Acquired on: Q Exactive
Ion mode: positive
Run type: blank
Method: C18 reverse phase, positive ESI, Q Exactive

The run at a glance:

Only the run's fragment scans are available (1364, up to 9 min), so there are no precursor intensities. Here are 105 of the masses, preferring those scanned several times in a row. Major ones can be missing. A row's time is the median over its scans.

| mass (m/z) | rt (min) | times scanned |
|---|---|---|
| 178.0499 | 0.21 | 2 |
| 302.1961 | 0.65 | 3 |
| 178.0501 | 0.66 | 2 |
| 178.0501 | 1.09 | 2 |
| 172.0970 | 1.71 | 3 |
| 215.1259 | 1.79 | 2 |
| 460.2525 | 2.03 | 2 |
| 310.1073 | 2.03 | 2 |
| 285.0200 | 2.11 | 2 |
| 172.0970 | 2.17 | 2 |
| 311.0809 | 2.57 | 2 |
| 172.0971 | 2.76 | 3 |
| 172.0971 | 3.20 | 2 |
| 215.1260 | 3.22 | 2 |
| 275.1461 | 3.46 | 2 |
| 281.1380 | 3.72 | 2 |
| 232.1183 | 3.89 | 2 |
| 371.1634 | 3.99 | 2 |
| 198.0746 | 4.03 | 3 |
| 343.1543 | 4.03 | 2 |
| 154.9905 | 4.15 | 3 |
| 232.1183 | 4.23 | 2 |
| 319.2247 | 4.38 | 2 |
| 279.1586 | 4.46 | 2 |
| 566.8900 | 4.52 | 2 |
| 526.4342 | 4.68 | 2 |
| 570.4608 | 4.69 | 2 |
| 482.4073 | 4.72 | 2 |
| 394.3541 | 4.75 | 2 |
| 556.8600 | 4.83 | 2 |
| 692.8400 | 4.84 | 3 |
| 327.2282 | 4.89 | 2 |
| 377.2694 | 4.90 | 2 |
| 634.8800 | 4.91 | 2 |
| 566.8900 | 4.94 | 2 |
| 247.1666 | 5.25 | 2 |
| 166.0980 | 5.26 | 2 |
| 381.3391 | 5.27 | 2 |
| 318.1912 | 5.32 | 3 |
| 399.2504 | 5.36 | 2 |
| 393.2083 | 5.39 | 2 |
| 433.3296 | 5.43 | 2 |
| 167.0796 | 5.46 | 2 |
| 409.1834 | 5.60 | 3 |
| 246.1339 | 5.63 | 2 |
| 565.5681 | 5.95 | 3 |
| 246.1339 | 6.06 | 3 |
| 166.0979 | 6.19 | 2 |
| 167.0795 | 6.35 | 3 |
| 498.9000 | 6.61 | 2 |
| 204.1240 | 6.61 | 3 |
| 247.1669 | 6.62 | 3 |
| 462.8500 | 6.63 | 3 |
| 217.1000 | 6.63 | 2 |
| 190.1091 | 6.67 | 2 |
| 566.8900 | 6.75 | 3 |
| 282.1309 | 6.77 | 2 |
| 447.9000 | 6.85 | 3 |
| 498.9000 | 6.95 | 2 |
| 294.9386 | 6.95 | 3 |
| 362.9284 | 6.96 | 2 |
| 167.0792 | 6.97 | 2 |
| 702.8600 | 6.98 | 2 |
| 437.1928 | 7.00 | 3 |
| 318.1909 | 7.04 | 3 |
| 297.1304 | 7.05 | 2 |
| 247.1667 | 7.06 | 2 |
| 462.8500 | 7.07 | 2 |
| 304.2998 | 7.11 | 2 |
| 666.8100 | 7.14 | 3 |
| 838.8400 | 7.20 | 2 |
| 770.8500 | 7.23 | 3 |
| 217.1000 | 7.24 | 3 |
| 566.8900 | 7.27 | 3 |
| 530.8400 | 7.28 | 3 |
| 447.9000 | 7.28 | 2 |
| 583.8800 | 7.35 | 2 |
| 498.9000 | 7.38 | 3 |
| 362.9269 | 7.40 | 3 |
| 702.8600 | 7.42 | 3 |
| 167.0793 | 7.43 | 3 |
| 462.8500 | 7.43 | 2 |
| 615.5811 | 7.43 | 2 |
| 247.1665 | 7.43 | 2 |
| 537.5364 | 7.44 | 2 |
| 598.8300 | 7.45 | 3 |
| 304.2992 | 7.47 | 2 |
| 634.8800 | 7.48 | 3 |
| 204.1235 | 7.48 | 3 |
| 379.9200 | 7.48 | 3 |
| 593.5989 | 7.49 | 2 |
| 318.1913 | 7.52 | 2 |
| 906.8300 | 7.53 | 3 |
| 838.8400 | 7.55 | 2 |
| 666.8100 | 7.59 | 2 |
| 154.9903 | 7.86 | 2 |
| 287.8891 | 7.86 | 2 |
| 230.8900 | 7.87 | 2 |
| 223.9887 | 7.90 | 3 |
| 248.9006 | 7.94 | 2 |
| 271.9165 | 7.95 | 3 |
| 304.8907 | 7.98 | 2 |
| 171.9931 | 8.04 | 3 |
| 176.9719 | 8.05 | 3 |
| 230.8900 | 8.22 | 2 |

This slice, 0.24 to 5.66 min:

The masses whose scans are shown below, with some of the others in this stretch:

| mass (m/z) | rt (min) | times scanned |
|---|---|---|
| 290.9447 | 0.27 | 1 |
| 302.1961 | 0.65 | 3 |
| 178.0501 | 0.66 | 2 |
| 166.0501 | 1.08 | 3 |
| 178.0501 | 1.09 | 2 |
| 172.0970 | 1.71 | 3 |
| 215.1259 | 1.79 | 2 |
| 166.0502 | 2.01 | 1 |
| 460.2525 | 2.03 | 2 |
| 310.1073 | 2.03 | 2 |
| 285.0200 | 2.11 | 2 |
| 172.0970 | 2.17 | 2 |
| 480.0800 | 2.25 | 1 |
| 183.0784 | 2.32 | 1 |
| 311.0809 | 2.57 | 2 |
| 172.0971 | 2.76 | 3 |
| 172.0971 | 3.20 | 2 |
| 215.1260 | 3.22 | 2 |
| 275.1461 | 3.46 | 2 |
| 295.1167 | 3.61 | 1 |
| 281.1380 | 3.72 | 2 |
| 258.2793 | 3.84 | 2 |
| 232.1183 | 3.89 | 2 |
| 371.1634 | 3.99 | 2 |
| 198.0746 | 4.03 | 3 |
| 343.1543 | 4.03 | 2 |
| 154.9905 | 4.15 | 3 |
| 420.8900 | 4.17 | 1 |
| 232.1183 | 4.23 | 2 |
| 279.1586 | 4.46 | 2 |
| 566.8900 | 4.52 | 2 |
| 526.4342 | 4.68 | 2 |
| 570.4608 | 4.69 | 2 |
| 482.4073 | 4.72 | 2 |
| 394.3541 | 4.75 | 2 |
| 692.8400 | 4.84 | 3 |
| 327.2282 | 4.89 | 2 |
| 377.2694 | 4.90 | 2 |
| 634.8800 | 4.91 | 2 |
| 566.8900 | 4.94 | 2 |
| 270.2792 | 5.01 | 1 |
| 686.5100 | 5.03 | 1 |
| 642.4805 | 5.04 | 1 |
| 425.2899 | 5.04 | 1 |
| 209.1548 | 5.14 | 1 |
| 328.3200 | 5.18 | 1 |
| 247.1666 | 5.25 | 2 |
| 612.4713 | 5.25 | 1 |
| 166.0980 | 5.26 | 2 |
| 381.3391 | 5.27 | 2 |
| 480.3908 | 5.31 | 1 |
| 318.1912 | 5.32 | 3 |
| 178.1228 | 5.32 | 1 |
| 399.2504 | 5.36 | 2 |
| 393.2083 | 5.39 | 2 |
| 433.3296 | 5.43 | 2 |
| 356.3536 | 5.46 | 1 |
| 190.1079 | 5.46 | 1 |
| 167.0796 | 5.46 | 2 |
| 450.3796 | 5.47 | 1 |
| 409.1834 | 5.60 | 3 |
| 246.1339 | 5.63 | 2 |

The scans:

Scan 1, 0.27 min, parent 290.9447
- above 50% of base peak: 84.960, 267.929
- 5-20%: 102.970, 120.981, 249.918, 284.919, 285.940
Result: Likely inorganic or metal-containing ion.

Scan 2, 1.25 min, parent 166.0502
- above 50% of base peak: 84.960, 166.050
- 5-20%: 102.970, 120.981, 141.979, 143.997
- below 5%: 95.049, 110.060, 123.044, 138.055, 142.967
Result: Likely calcium adduct ion: CaC2H12N3O3+.

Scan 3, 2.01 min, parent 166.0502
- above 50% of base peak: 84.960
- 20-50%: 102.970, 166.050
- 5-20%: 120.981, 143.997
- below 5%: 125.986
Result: Likely calcium adduct ion: CaC2H12N3O3+.

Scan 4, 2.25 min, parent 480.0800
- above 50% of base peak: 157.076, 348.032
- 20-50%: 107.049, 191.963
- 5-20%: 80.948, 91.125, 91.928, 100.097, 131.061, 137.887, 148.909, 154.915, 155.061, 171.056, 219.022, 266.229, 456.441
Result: Small ions: 157.076 C10H9N2+, 131.061 C8H7N2+.

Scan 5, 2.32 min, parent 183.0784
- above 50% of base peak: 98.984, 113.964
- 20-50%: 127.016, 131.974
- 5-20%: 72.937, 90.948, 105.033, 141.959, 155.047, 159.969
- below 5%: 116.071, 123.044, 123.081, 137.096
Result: Ion formula probably C11H12NaO+. This ion alone may not settle the call. Some main peaks are unassigned, so the spectrum may be mixed.

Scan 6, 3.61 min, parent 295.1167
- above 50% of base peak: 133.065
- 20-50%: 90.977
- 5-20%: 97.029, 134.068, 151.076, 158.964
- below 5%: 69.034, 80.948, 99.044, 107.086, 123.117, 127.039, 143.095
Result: Ion formula C15H19O6+; adduct and structure open. This scan alone may not settle the call.

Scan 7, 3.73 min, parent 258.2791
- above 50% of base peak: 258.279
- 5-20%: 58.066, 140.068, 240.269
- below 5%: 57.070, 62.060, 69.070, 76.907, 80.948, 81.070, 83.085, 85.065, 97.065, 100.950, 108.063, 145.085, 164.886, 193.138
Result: Ion formula probably C16H36NO+.

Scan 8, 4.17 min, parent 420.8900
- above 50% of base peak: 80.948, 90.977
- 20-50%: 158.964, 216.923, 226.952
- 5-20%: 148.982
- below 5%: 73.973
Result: Likely inorganic or metal-containing ion.

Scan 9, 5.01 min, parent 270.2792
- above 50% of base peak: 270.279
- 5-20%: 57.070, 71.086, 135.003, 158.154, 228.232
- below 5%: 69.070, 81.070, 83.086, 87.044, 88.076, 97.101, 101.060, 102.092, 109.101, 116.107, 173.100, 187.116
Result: Ion C17H36NO+, likely [M+H]+ of C17H35NO; structure open.

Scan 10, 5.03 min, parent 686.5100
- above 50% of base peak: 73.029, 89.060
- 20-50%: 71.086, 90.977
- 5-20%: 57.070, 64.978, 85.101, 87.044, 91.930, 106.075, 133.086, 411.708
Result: Ion C34H72NO12+, likely [M+NH4]+ of C34H68O12; structure open. Class: Carboxylic acids and derivatives.
Possible structures for C34H68O12 [M+NH4]+ (probability): CCCCCCCCCCCCCOCCOCCOCCOCCOCCOCCOCCOCCOCCOCCC(=O)O: 0.17 | CCCCCCCCCCCCCOCCOCCOCCOCCOCCOCCOCCOCCOCCOCCOC=O (in silico): 0.12 | other: 0.71

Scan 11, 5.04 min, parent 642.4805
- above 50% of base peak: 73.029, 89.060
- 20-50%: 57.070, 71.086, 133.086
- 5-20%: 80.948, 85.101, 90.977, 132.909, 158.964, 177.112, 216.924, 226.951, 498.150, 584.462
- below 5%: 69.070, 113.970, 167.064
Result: Ion C32H68NO11+, likely [M+NH4]+ of C32H64O11; structure open.
Possible structures for C32H64O11 [M+NH4]+ (probability): CCCCCCCCCCCCCOCCOCCOCCOCCOCCOCCOCCOCCOCCOC=O (in silico): 0.05 | CCCCCCCCCCCCCC(=O)OCCOCCOCCOCCOCCOCCOCCOCCOCCO: 0.04 | CCCCCCCCCCCCOCCOCCOCCOCCOCCOCCOCCOCCOCCOC(C)=O: 0.04 | other: 0.87

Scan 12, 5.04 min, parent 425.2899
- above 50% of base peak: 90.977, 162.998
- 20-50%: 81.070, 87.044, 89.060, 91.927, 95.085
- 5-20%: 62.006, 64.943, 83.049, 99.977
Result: Ion formula probably C24H41O6+. The call may need more than this one scan.

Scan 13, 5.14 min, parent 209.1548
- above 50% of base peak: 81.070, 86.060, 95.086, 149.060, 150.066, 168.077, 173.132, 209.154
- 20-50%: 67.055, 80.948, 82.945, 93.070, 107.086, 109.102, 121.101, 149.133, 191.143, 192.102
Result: Assigned product ions: 95.086 C7H11+, 81.070 C6H9+. Ion formula C13H21O2+; adduct and structure open.

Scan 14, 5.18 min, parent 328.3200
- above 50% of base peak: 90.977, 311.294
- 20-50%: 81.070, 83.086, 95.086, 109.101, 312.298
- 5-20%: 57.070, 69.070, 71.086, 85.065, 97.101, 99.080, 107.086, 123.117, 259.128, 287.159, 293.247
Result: Ion formula C20H42NO2+; adduct and structure open.

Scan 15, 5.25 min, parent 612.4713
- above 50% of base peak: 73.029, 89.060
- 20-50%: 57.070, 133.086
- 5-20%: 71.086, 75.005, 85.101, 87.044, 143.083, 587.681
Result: Ion C31H66NO10+, likely [M+NH4]+ of C31H62O10; structure open.

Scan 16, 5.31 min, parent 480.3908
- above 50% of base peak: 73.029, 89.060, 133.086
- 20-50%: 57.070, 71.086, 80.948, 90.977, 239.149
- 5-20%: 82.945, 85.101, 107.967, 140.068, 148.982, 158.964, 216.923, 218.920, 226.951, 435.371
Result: Peaks explained: 435.371 C24H51O6+, 239.149 C10H23O6+, 85.101 C6H13+, 73.029 C3H5O2+, 71.086 C5H11+, 57.070 C4H9+. Ion C25H54NO7+, likely [M+NH4]+ of C25H50O7; structure open. Class: Carboxylic acids and derivatives.
Possible structures for C25H50O7 [M+NH4]+ (probability): CCCCCCCCCCCCCCOCCOCCOCCOCCOCCOC=O (in silico): 0.11 | CCCCCCCCCCCCCOCCOCCOCCOCCOCCOC(C)=O: 0.05 | other: 0.84

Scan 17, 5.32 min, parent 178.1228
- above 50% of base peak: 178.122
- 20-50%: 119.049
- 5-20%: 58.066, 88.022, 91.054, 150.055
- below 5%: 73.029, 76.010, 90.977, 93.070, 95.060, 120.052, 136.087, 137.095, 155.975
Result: Ion formula C11H16NO+; adduct and structure open.
Possible structures for C11H16NO [M]+ (probability): trimethyl(phenacyl)azanium, C[N+](C)(C)CC(=O)c1ccccc1: 0.40 | (2-formylphenyl)methyl-trimethylazanium, C[N+](C)(C)Cc1ccccc1C=O: 0.14 | (3-formylphenyl)methyl-trimethylazanium, C[N+](C)(C)Cc1cccc(C=O)c1: 0.10 | (4-formylphenyl)methyl-trimethylazanium, C[N+](C)(C)Cc1ccc(C=O)cc1: 0.03 | other: 0.33

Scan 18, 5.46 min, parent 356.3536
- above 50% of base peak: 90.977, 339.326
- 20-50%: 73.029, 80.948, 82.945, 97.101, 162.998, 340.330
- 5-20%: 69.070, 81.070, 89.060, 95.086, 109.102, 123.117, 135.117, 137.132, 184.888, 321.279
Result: Fragments: 339.326 C22H43O2+, 73.029 C3H5O2+. Ion formula C22H46NO2+; adduct and structure open. Class: Fatty Acyls.

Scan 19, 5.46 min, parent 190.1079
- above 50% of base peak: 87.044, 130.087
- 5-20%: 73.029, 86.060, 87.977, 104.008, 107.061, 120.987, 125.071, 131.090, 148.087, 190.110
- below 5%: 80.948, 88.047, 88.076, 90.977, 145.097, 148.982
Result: Ion formula C8H16NO4+; adduct and structure open. Class: Carboxylic acids and derivatives.

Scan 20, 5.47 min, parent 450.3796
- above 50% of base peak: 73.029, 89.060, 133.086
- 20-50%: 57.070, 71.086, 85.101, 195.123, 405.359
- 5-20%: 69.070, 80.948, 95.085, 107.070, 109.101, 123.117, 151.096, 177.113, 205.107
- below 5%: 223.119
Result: Fragments: 195.123 C8H19O5+, 73.029 C3H5O2+. Ion C24H52NO6+, likely [M+NH4]+ of C24H48O6; structure open. Class: Carboxylic acids and derivatives.
Possible structures for C24H48O6 [M+NH4]+ (probability): CCCCCCCCCCCCCCCOCCOCCOCCOCCOC=O (in silico): 0.20 | other: 0.80

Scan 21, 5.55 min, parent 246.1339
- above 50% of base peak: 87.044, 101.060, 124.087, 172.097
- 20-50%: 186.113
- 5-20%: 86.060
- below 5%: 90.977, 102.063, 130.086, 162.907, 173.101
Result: Peaks explained: 172.097 C8H14NO3+, 101.060 C5H9O2+, 87.044 C4H7O2+. Ion C11H20NO5+, likely [M+H]+ of C11H19NO5; structure open. Class: Carboxylic acids and derivatives.
Possible structures for C11H19NO5 [M+H]+ (probability): CCC(=O)OCCN(CCOC(C)=O)C(C)=O (in silico): 0.14 | CCC(=O)N(CCOC(C)=O)CCOC(C)=O (in silico): 0.05 | other: 0.81

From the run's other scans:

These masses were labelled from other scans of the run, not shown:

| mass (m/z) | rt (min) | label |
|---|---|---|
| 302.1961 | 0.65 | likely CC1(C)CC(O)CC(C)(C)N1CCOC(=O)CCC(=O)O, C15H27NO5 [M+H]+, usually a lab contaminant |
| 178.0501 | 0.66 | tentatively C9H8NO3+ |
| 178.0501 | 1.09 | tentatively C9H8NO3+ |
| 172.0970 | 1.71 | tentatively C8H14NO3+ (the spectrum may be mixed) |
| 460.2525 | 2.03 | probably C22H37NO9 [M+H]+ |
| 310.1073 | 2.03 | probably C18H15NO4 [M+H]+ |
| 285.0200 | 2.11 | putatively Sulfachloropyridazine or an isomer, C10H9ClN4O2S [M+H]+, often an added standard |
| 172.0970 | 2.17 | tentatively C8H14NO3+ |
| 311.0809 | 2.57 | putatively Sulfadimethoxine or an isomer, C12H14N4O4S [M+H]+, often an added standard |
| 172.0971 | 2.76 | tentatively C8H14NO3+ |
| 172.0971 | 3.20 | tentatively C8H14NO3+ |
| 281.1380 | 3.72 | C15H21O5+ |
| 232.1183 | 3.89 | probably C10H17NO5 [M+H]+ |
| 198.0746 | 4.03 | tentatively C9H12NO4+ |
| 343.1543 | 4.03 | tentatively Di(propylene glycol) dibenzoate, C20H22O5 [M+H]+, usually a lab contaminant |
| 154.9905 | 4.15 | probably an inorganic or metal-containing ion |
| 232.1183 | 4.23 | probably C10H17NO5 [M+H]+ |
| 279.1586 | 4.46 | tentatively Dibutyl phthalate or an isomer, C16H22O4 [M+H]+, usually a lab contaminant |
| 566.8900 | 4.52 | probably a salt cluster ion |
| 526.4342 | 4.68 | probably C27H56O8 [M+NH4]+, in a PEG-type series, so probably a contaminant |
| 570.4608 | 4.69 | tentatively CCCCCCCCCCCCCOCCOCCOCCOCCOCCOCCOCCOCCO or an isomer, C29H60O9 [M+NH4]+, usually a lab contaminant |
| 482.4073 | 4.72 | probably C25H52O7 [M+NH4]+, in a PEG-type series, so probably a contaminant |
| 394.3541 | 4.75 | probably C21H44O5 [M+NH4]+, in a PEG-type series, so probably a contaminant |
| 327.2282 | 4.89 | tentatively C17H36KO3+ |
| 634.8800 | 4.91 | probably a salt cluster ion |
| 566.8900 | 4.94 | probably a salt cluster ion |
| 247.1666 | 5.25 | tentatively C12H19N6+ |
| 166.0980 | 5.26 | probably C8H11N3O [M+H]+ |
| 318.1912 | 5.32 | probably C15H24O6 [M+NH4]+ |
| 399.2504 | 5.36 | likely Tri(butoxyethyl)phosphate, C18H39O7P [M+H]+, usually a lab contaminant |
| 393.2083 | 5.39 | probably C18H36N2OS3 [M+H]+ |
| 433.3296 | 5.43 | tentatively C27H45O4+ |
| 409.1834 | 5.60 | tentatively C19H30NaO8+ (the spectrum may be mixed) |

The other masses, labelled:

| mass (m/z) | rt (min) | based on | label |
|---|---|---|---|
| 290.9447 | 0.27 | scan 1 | probably an inorganic or metal-containing ion |
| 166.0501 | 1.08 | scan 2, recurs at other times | probably a calcium adduct ion (perhaps background, or a peak's tail) |
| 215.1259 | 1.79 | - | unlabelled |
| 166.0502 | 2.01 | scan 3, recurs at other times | probably a calcium adduct ion (perhaps background, or a peak's tail) |
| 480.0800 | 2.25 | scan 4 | unlabelled |
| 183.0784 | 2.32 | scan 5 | tentatively C11H12NaO+ (the spectrum may be mixed) |
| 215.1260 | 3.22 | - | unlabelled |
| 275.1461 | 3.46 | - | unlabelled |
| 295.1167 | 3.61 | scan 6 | probably C15H19O6+ |
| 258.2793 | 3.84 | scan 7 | tentatively C16H36NO+ |
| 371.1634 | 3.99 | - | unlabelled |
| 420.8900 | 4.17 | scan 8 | probably an inorganic or metal-containing ion |
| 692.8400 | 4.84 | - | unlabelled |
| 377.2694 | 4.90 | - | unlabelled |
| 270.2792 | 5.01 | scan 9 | probably C17H35NO [M+H]+ |
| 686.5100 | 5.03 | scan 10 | probably C34H68O12 [M+NH4]+ |
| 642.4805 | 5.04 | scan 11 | probably C32H64O11 [M+NH4]+ |
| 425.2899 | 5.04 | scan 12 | tentatively C24H41O6+ |
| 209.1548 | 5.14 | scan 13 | C13H21O2+ |
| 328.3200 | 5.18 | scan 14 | C20H42NO2+ |
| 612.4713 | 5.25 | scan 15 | probably C31H62O10 [M+NH4]+ |
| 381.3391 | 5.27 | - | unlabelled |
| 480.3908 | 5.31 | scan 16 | probably C25H50O7 [M+NH4]+ |
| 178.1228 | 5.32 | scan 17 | C11H16NO+ |
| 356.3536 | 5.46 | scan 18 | C22H46NO2+ |
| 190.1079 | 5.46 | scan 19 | C8H16NO4+ |
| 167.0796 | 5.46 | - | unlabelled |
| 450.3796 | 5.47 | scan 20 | probably C24H48O6 [M+NH4]+ |
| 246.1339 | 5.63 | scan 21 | probably C11H19NO5 [M+H]+ |